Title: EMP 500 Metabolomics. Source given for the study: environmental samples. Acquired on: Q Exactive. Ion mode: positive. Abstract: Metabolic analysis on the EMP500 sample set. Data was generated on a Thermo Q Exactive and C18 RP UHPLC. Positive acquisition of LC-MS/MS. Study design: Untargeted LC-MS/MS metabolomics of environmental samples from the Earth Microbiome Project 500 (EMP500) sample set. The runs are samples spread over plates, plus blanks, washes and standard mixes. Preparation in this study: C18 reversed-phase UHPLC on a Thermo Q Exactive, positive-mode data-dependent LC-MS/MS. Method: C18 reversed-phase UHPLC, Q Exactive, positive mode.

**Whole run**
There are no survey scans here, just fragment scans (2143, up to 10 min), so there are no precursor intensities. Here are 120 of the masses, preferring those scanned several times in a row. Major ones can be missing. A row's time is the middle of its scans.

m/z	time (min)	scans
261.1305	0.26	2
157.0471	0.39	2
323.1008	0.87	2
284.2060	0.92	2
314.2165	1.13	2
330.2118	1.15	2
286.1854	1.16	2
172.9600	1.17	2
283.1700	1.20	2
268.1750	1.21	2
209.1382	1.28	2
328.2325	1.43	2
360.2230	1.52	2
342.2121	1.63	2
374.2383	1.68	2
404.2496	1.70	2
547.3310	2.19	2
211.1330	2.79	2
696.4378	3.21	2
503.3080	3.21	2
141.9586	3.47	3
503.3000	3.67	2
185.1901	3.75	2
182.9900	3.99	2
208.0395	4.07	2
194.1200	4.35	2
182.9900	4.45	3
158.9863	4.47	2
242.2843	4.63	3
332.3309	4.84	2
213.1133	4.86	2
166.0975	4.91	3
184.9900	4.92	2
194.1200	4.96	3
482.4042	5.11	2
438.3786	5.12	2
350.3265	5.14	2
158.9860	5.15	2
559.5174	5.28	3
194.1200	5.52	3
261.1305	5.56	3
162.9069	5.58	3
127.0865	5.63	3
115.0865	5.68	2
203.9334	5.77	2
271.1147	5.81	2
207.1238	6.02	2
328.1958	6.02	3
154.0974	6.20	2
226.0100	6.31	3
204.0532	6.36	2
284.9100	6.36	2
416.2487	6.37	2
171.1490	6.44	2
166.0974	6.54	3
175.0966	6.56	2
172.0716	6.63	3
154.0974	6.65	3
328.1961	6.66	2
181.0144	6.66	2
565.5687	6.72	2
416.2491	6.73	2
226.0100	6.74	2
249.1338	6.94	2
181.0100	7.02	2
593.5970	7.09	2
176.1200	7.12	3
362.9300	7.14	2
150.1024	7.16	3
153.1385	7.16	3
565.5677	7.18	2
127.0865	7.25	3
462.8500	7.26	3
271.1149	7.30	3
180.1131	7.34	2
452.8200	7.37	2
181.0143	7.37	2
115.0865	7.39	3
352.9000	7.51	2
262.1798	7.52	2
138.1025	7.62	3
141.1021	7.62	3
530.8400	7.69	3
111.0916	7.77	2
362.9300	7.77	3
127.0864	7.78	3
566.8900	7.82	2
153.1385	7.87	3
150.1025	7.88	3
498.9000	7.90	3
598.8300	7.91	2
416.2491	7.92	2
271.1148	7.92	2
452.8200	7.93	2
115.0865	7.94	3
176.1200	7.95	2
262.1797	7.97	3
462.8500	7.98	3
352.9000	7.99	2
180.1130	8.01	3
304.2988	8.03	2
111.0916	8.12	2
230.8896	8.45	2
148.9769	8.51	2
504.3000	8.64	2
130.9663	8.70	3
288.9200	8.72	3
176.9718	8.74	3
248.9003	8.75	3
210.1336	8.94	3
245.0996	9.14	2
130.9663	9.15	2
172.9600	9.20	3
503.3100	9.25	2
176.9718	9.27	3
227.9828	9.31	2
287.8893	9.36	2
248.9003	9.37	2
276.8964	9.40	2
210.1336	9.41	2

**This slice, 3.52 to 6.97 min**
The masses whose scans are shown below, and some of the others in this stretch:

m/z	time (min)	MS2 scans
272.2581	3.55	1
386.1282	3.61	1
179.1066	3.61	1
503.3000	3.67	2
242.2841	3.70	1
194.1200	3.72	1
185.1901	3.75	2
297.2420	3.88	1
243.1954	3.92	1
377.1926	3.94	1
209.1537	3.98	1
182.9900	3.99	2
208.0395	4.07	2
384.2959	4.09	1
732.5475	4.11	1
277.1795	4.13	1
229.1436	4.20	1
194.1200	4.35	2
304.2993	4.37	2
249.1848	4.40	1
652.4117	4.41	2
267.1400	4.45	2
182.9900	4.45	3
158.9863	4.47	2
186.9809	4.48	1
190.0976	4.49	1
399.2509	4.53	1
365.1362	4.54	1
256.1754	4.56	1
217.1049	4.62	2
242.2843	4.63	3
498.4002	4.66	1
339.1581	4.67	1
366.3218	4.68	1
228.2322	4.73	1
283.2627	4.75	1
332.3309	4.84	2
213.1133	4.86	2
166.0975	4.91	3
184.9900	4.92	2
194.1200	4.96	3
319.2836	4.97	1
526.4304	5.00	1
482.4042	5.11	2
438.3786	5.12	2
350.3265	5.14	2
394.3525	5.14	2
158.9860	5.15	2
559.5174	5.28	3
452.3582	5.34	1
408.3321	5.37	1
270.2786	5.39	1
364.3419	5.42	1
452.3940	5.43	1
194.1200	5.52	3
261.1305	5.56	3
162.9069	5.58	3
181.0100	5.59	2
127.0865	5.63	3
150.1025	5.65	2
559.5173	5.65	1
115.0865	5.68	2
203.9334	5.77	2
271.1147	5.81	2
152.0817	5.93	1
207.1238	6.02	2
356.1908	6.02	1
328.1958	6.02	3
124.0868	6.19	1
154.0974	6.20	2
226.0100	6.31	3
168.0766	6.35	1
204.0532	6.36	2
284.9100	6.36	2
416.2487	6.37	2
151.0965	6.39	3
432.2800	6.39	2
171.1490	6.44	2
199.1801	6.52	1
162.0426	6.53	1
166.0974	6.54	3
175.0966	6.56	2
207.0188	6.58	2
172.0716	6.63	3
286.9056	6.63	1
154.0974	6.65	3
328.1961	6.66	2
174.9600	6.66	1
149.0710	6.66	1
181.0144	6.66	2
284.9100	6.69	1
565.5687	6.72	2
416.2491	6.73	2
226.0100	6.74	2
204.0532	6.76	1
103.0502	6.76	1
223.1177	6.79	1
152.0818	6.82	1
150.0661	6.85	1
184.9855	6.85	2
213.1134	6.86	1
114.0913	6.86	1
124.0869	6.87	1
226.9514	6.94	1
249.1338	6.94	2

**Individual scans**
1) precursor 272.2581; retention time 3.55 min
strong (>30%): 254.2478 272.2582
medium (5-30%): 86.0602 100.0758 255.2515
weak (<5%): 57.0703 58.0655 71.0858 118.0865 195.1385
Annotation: C16H34NO2+; most likely C16H33NO2 as [M+H]+. No structure assigned. Estimated probability 0.81.
Possible structures for C16H33NO2 [M+H]+ (probability): 0.11 CCCCCCCCCCCCN1CCOC(O)C1 (in silico) | 0.89 something else
Peak formulas, by exact mass: 86.0602 C4H8NO+ | 100.0758 C5H10NO+ | 254.2478 C16H32NO+ (loss of H2O) | 272.2582 C16H34NO2+ precursor

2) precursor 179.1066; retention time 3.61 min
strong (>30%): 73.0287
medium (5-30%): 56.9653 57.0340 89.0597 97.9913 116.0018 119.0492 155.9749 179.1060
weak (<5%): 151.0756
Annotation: Composition C11H15O2+; not identified further. May be an in-source fragment. Estimated probability 0.99.
Peak formulas, by exact mass: 57.0340 C3H5O+ | 73.0287 C3H5O2+ | 119.0492 C8H7O+ (loss of C3H8O) | 151.0756 C9H11O2+ (loss of C2H4) | 179.1060 C11H15O2+ precursor

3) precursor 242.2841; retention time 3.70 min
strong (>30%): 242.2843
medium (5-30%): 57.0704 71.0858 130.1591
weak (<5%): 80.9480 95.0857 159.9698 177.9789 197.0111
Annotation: Composition C16H36N+; not identified further. Estimated probability 1.00.
Peak formulas, by exact mass: 57.0704 C4H9+ | 71.0858 C5H11+ | 130.1591 C8H20N+ | 242.2843 C16H36N+ precursor

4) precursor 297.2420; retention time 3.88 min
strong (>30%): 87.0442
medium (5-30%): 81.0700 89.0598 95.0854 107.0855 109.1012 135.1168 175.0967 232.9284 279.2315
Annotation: Tentative composition C18H33O3+. Estimated probability 0.82.
Peak formulas, by exact mass: 81.0700 C6H9+ | 87.0442 C4H7O2+ | 95.0854 C7H11+ | 107.0855 C8H11+ | 109.1012 C8H13+ | 135.1168 C10H15+ | 279.2315 C18H31O2+ (loss of H2O)

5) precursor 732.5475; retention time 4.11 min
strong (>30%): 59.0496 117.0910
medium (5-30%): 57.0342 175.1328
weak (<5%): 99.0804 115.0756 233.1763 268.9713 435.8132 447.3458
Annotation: [M+NH4]+ of C36H74O13: PPG (12), CC(O)COC(C)COC(C)COC(C)COC(C)COC(C)COC(C)COC(C)COC(C)COC(C)COC(C)COC(C)CO. Estimated probability 0.95.
Possible structures for C36H74O13 [M+NH4]+ (probability): 0.95 PPG (12), CC(O)COC(C)COC(C)COC(C)COC(C)COC(C)COC(C)COC(C)COC(C)COC(C)COC(C)COC(C)CO | 0.05 something else
Peak formulas, by exact mass: 57.0342 C3H5O+ | 59.0496 C3H7O+ | 117.0910 C6H13O2+ | 175.1328 C9H19O3+

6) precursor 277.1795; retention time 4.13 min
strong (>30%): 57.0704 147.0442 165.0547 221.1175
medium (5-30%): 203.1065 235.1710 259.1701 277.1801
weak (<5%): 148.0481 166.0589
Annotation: Composition C17H25O3+; not identified further. Estimated probability 1.00.
Peak formulas, by exact mass: 57.0704 C4H9+ | 147.0442 C9H7O2+ | 165.0547 C9H9O3+ | 203.1065 C13H15O2+ (loss of C4H10O) | 221.1175 C13H17O3+ (loss of C4H8) | 259.1701 C17H23O2+ (loss of H2O) | 277.1801 C17H25O3+ precursor

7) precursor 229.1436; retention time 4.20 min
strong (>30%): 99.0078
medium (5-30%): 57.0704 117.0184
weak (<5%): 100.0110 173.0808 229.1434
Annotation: C12H21O4+; most likely C12H20O4 as [M+H]+. No structure assigned. Estimated probability 0.99.
Peak formulas, by exact mass: 57.0704 C4H9+ | 99.0078 C4H3O3+ | 117.0184 C4H5O4+ | 229.1434 C12H21O4+ precursor

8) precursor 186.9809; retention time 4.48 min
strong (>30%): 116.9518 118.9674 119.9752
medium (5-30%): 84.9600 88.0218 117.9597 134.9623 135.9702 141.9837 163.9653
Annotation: Reads as inorganic or metal-containing ion. Estimated probability 0.80.

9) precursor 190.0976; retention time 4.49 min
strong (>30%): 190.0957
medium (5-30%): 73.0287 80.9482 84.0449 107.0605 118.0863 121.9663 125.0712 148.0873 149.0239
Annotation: Mass differences fit C2H2O to 148.0873. By mass alone: 107.0605 C6H7N2+, 84.0449 C4H6NO+. Possible markers: 84.0449 (glutamate or glutamine fragment). Formula: undetermined. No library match.

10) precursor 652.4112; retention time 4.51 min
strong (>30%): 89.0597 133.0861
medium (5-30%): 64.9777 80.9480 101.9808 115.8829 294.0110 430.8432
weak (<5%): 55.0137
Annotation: [M+NH4]+ of C28H58O15, probably HO-PEG14-OH, OCCOCCOCCOCCOCCOCCOCCOCCOCCOCCOCCOCCOCCOCCO. Estimated probability 0.80. Likely class: Organooxygen compounds. A better scan would help confirm this.
Possible structures for C28H58O15 [M+NH4]+ (probability): 0.80 HO-PEG14-OH, OCCOCCOCCOCCOCCOCCOCCOCCOCCOCCOCCOCCOCCOCCO | 0.20 something else
Peak formulas, by exact mass: 89.0597 C4H9O2+ (piece *CCOCCO)

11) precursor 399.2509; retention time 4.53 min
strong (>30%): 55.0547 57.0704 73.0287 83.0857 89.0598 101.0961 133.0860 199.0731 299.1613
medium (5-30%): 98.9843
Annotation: [M+H]+ of C18H39O7P, probably Tri(butoxyethyl)phosphate, CCCCOCCOP(=O)(OCCOCCCC)OCCOCCCC. Estimated probability 0.87.
Possible structures for C18H39O7P [M+H]+ (probability): 0.87 Tri(butoxyethyl)phosphate, CCCCOCCOP(=O)(OCCOCCCC)OCCOCCCC | 0.13 something else
Peak formulas, by exact mass: 55.0547 C4H7+ | 57.0704 C4H9+ (piece *CCCC) | 73.0287 C3H5O2+ | 83.0857 C6H11+ | 89.0598 C4H9O2+ | 98.9843 H4O4P+ | 101.0961 C6H13O+ (piece *CCOCCCC) | 199.0731 C6H16O5P+ | 299.1613 C12H28O6P+ (piece *OP(=O)(OCCOCCCC)OCCOCCCC)

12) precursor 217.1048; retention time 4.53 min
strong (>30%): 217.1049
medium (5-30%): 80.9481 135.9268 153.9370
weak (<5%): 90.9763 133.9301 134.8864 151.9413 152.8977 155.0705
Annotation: Reads as inorganic or metal-containing ion. Estimated probability 0.80.

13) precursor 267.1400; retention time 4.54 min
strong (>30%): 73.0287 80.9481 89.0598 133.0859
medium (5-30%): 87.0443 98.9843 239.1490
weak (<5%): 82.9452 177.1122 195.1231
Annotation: By mass alone: 89.0598 C4H9O2+, 87.0443 C4H7O2+, 73.0287 C3H5O2+. Possible markers: 89.0598 (polyethylene glycol unit). Formula: undetermined. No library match.

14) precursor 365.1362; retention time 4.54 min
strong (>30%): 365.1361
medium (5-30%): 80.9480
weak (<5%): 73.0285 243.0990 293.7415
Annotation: Tentative composition C20H22NaO5+. A better scan would help confirm this.

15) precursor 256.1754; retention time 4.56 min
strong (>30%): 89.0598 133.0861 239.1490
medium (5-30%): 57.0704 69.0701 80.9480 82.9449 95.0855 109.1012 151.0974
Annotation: [M+NH4]+ of C10H22O6, probably pentaethylene glycol, OCCOCCOCCOCCOCCO. Estimated probability 0.86.
Possible structures for C10H22O6 [M+NH4]+ (probability): 0.86 pentaethylene glycol, OCCOCCOCCOCCOCCO | 0.14 something else
Peak formulas, by exact mass: 57.0704 C4H9+ | 69.0701 C5H9+ | 89.0598 C4H9O2+ (piece *CCOCCO) | 95.0855 C7H11+ | 109.1012 C8H13+ | 151.0974 C6H15O4+ (piece *OCCOCCOCCO) | 239.1490 C10H23O6+ (loss of NH3)

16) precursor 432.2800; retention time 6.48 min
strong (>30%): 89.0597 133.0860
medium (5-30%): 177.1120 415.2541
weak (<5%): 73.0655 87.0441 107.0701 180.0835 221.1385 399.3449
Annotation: [M+NH4]+ of C18H38O10, probably Nonaethylene glycol, OCCOCCOCCOCCOCCOCCOCCOCCOCCO. Estimated probability 0.88.
Possible structures for C18H38O10 [M+NH4]+ (probability): 0.88 Nonaethylene glycol, OCCOCCOCCOCCOCCOCCOCCOCCOCCO | 0.12 something else
Peak formulas, by exact mass: 87.0441 C4H7O2+ | 89.0597 C4H9O2+ (piece *CCOCCO) | 177.1120 C8H17O4+ (piece *CCOCCOCCOCCO) | 415.2541 C18H39O10+ (loss of NH3)

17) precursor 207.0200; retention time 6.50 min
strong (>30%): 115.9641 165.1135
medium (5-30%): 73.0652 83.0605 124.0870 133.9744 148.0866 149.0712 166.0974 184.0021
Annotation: Formula: undetermined. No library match.

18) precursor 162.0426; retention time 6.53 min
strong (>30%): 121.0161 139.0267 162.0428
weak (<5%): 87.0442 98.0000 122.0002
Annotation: Probably not a sample metabolite as such: calcium adduct ion, CaC2H10N4O2+. Estimated probability 0.67.

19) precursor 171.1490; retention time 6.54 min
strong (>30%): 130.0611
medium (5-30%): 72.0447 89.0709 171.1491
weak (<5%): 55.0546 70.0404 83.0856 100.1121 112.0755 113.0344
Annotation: C9H19N2O+; most likely C9H18N2O as [M+H]+. No structure assigned. Much of the strong signal is not assigned to this ion.

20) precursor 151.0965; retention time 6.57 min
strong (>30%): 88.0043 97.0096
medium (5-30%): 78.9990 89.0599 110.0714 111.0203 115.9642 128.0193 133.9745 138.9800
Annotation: Composition C6H15O4+; not identified further. Much of the strong signal is not assigned to this ion.

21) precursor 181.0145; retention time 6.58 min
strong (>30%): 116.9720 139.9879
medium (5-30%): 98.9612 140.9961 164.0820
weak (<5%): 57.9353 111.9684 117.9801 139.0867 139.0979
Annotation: Reads as inorganic or metal-containing ion. Estimated probability 0.80.

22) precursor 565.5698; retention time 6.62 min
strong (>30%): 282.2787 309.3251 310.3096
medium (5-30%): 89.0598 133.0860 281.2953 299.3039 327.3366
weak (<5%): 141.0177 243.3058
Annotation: Likely N-[2-(hexadecanoylamino)ethyl]octadecanamide, CCCCCCCCCCCCCCCCCC(=O)NCCNC(=O)CCCCCCCCCCCCCCC or a close isomer (C36H72N2O2, [M+H]+). Estimated probability 0.72.
Peak formulas, by exact mass: 281.2953 C18H37N2+ | 282.2787 C18H36NO+ | 309.3251 C20H41N2+ | 310.3096 C20H40NO+ | 327.3366 C20H43N2O+

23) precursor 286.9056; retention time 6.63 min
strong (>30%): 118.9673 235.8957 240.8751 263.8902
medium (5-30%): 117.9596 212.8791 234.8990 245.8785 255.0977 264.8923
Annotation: Reads as inorganic or metal-containing ion. Estimated probability 0.80.

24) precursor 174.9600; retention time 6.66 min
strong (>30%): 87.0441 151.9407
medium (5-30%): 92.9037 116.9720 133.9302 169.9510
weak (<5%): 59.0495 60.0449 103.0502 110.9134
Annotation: Reads as inorganic or metal-containing ion. Estimated probability 0.80.

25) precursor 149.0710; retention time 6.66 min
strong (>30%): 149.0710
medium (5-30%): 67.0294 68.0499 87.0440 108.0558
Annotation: C8H9N2O+; most likely C8H8N2O as [M+H]+. No structure assigned. Estimated probability 0.73.
Peak formulas, by exact mass: 67.0294 C3H3N2+ (loss of C5H6O) | 68.0499 C4H6N+ (loss of C4H3NO) | 149.0710 C8H9N2O+ precursor

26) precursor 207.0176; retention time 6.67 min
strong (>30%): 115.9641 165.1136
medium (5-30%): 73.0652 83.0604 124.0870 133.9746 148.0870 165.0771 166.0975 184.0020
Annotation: Reads as inorganic or metal-containing ion. A better scan would help confirm this. Estimated probability 0.78.

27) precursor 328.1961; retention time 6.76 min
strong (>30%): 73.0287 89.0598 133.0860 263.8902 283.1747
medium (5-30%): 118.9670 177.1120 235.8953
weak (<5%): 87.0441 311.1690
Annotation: [M+NH4]+ of C13H26O8, probably O=COCCOCCOCCOCCOCCOCCO. Estimated probability 0.74.
Possible structures for C13H26O8 [M+NH4]+ (probability): 0.74 O=COCCOCCOCCOCCOCCOCCO | 0.26 something else
Peak formulas, by exact mass: 73.0287 C3H5O2+ | 89.0598 C4H9O2+ (piece *CCOCCO) | 177.1120 C8H17O4+ (piece *CCOCCOCCOCCO) | 283.1747 C12H27O7+ (loss of CH3NO)

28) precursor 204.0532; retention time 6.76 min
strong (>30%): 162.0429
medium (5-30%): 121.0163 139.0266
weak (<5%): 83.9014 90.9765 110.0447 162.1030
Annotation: C8H11KN3O+; most likely C8H11N3O as [M+K]+. No structure assigned. This ion alone may not settle the call. Estimated probability 0.74.
Peak formulas, by exact mass: 121.0163 C4H6KN2+ (loss of C4H5NO) | 139.0266 C4H8KN2O+ (loss of C4H3N) | 162.0429 C6H9KN3+ (loss of C2H2O)

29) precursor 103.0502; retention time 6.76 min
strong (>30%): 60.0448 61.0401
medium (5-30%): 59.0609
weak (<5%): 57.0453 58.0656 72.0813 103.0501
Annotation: [M+H]+ of C3H6N2O2, probably Acetylurea, CC(=O)NC(N)=O. Estimated probability 0.80.
Possible structures for C3H6N2O2 [M+H]+ (probability): 0.80 Acetylurea, CC(=O)NC(N)=O | 0.20 something else
Peak formulas, by exact mass: 59.0609 C2H7N2+ (loss of CO2) | 60.0448 C2H6NO+ (loss of HNCO) | 103.0501 C3H7N2O2+ precursor

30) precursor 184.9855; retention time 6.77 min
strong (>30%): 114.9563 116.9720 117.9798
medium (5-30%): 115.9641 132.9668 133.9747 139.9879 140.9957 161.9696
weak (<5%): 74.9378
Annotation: Reads as inorganic or metal-containing ion. Estimated probability 0.80.

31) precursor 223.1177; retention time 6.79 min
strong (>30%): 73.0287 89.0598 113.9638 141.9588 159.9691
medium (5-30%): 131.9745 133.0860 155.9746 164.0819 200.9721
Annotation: [M+H]+ of C9H18O6; best candidate, uncertain: 2-[2-[2-(2-hydroxyethoxy)ethoxy]ethoxy]ethyl formate, O=COCCOCCOCCOCCO. Much of the strong signal is not assigned to this ion.

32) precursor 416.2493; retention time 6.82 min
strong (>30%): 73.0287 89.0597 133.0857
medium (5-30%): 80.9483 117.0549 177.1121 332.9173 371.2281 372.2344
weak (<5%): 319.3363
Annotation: C17H38NO10+; most likely C17H34O10 as [M+NH4]+. No structure assigned. Estimated probability 0.89.
Possible structures for C17H34O10 [M+NH4]+ (probability): 0.21 O=COCCOCCOCCOCCOCCOCCOCCOCCO (in silico) | 0.79 something else
Peak formulas, by exact mass: 73.0287 C3H5O2+ | 89.0597 C4H9O2+ | 117.0549 C5H9O3+ | 177.1121 C8H17O4+ | 371.2281 C16H35O9+ (loss of CH3NO)

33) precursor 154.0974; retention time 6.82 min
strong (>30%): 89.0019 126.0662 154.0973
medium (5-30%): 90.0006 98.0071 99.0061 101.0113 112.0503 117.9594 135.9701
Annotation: C7H12N3O+; most likely C7H11N3O as [M+H]+. No structure assigned.

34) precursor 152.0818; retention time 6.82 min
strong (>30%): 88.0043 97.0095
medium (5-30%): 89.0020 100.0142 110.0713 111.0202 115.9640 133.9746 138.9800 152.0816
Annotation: Tentative composition C7H10N3O+. Much of the strong signal is not assigned to this ion.

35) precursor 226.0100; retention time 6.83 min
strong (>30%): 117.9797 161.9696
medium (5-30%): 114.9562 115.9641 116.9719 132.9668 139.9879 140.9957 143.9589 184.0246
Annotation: Reads as inorganic or metal-containing ion. Estimated probability 0.80.

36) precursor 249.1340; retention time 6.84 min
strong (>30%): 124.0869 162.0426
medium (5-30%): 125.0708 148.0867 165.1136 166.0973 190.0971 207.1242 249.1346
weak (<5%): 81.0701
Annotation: Tentative composition C12H17N4O2+. This ion alone may not settle the call. Estimated probability 0.76.
Peak formulas, by exact mass: 81.0701 C6H9+ | 124.0869 C6H10N3+ | 125.0708 C6H9N2O+ | 148.0867 C8H10N3+ | 162.0426 C8H6N2O2+• | 165.1136 C8H13N4+ (loss of C4H4O2) | 166.0973 C8H12N3O+ (loss of C4H5NO) | 190.0971 C10H12N3O+ (loss of C2H5NO) | 207.1242 C10H15N4O+ (loss of C2H2O) | 249.1346 C12H17N4O2+ precursor

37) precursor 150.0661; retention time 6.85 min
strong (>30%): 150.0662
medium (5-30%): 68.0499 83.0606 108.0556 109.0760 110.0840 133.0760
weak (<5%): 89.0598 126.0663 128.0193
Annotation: Tentative composition C7H8N3O+.

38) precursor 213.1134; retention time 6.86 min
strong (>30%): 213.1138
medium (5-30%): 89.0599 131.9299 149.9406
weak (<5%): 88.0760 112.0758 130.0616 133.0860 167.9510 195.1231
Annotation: Reads as inorganic or metal-containing ion. A better scan would help confirm this. Estimated probability 0.78.

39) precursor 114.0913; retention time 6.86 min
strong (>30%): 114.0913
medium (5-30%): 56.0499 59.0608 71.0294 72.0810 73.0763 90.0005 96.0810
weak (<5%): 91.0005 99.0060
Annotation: C6H12NO+; most likely C6H11NO as [M+H]+. No structure assigned.

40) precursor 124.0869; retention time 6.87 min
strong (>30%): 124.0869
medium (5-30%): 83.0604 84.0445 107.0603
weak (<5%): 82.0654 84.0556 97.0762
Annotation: Composition C6H10N3+; not identified further. Estimated probability 1.00. Likely class: Diazines.
Peak formulas, by exact mass: 82.0654 C5H8N+ (loss of CH2N2) | 83.0604 C4H7N2+ (loss of C2H3N) | 84.0556 C3H6N3+ (loss of C3H4) | 97.0762 C5H9N2+ (loss of HCN) | 107.0603 C6H7N2+ (loss of NH3) | 124.0869 C6H10N3+ precursor

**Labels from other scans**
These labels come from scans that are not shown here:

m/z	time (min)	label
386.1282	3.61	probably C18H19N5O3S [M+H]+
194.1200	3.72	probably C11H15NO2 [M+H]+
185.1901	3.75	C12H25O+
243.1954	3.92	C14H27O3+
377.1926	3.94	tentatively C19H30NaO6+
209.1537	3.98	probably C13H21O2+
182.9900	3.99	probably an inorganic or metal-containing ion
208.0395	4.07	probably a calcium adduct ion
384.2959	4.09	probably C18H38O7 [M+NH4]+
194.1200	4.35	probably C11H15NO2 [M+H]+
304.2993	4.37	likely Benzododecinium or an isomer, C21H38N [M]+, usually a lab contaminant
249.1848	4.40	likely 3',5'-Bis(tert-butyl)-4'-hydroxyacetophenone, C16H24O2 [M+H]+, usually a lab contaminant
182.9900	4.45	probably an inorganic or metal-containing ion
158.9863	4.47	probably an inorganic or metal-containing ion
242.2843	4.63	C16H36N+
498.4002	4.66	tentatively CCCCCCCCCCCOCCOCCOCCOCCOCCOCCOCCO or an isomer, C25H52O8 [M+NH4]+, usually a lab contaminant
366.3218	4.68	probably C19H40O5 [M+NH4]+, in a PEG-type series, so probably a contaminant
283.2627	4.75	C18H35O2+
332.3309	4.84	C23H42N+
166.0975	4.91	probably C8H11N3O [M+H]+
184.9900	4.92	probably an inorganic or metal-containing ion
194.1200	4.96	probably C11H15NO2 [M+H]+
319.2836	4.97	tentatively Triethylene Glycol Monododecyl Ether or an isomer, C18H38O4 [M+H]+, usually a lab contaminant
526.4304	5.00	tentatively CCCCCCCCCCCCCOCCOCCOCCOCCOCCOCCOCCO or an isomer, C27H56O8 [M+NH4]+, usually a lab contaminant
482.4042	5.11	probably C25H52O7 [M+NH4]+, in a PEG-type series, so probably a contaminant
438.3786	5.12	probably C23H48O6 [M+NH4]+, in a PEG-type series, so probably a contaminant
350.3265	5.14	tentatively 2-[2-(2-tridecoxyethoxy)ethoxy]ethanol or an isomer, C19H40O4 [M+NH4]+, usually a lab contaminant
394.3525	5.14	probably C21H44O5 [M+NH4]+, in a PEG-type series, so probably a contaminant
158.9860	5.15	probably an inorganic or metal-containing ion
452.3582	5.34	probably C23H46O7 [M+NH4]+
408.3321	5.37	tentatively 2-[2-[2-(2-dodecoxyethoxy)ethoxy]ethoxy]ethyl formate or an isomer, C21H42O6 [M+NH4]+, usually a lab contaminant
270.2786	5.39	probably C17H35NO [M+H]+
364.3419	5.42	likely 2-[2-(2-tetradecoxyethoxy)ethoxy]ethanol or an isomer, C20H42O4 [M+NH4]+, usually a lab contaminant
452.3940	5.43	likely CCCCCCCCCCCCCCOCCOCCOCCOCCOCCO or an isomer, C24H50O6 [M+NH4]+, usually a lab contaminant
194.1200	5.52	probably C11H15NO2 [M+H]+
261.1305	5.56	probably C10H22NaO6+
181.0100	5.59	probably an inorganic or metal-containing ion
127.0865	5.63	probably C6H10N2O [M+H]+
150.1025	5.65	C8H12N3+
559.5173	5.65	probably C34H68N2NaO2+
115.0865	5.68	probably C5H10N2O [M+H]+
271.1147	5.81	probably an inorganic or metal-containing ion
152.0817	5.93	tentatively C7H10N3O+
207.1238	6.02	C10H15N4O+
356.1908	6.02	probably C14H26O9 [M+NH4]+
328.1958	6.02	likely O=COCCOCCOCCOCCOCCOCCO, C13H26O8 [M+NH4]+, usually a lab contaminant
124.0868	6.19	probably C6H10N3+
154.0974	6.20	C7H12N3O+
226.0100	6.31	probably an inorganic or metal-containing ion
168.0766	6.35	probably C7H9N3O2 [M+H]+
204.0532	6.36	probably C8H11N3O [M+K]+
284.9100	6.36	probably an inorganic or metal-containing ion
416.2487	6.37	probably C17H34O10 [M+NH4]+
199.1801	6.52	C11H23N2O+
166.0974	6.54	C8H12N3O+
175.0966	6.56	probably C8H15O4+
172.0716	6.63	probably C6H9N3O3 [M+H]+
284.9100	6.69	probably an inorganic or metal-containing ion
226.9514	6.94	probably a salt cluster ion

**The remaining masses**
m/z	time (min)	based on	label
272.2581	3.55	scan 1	probably C16H33NO2 [M+H]+
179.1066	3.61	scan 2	C11H15O2+
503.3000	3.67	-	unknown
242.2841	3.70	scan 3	C16H36N+
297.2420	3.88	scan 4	tentatively C18H33O3+
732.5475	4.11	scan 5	PPG (12), C36H74O13 [M+NH4]+, usually a lab contaminant
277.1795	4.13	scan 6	C17H25O3+
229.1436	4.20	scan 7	probably C12H20O4 [M+H]+
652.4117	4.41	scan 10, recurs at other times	likely HO-PEG14-OH, C28H58O15 [M+NH4]+, usually a lab contaminant (perhaps background, or a peak's tail)
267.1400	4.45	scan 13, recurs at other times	unknown (perhaps background, or a peak's tail)
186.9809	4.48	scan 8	probably an inorganic or metal-containing ion
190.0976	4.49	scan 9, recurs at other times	unknown (perhaps background, or a peak's tail)
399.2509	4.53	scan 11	likely Tri(butoxyethyl)phosphate, C18H39O7P [M+H]+, usually a lab contaminant
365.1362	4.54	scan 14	tentatively C20H22NaO5+
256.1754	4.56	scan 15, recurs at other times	likely pentaethylene glycol, C10H22O6 [M+NH4]+, usually a lab contaminant (perhaps background, or a peak's tail)
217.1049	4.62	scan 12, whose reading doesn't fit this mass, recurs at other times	unknown (perhaps background, or a peak's tail)
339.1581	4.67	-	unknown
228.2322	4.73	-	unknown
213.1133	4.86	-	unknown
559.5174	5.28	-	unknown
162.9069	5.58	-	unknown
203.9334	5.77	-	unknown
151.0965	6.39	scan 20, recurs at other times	probably C6H15O4+ (the spectrum may be mixed) (perhaps background, or a peak's tail)
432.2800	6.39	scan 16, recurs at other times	likely Nonaethylene glycol, C18H38O10 [M+NH4]+, usually a lab contaminant (perhaps background, or a peak's tail)
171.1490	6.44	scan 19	probably C9H18N2O [M+H]+ (the spectrum may be mixed)
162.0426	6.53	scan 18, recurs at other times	probably a calcium adduct ion (perhaps background, or a peak's tail)
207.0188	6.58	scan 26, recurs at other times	probably an inorganic or metal-containing ion (perhaps background, or a peak's tail)
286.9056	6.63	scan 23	probably an inorganic or metal-containing ion
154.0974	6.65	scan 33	probably C7H11N3O [M+H]+
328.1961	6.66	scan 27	likely O=COCCOCCOCCOCCOCCOCCO, C13H26O8 [M+NH4]+, usually a lab contaminant
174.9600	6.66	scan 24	probably an inorganic or metal-containing ion
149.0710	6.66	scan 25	probably C8H8N2O [M+H]+
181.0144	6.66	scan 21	probably an inorganic or metal-containing ion
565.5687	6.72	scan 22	likely N-[2-(hexadecanoylamino)ethyl]octadecanamide or an isomer, C36H72N2O2 [M+H]+, usually a lab contaminant
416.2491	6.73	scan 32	probably C17H34O10 [M+NH4]+
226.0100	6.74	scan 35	probably an inorganic or metal-containing ion
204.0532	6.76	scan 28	probably C8H11N3O [M+K]+
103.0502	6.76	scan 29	likely Acetylurea, C3H6N2O2 [M+H]+
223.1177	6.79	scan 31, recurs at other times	tentatively 2-[2-[2-(2-hydroxyethoxy)ethoxy]ethoxy]ethyl formate, C9H18O6 [M+H]+ (the spectrum may be mixed), usually a lab contaminant (perhaps background, or a peak's tail)
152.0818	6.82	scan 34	tentatively C7H10N3O+ (the spectrum may be mixed)
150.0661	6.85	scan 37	tentatively C7H8N3O+
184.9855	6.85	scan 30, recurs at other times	probably an inorganic or metal-containing ion (perhaps background, or a peak's tail)
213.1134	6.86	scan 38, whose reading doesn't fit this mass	unknown
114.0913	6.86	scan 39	probably C6H11NO [M+H]+
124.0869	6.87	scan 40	C6H10N3+
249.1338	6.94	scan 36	tentatively C12H17N4O2+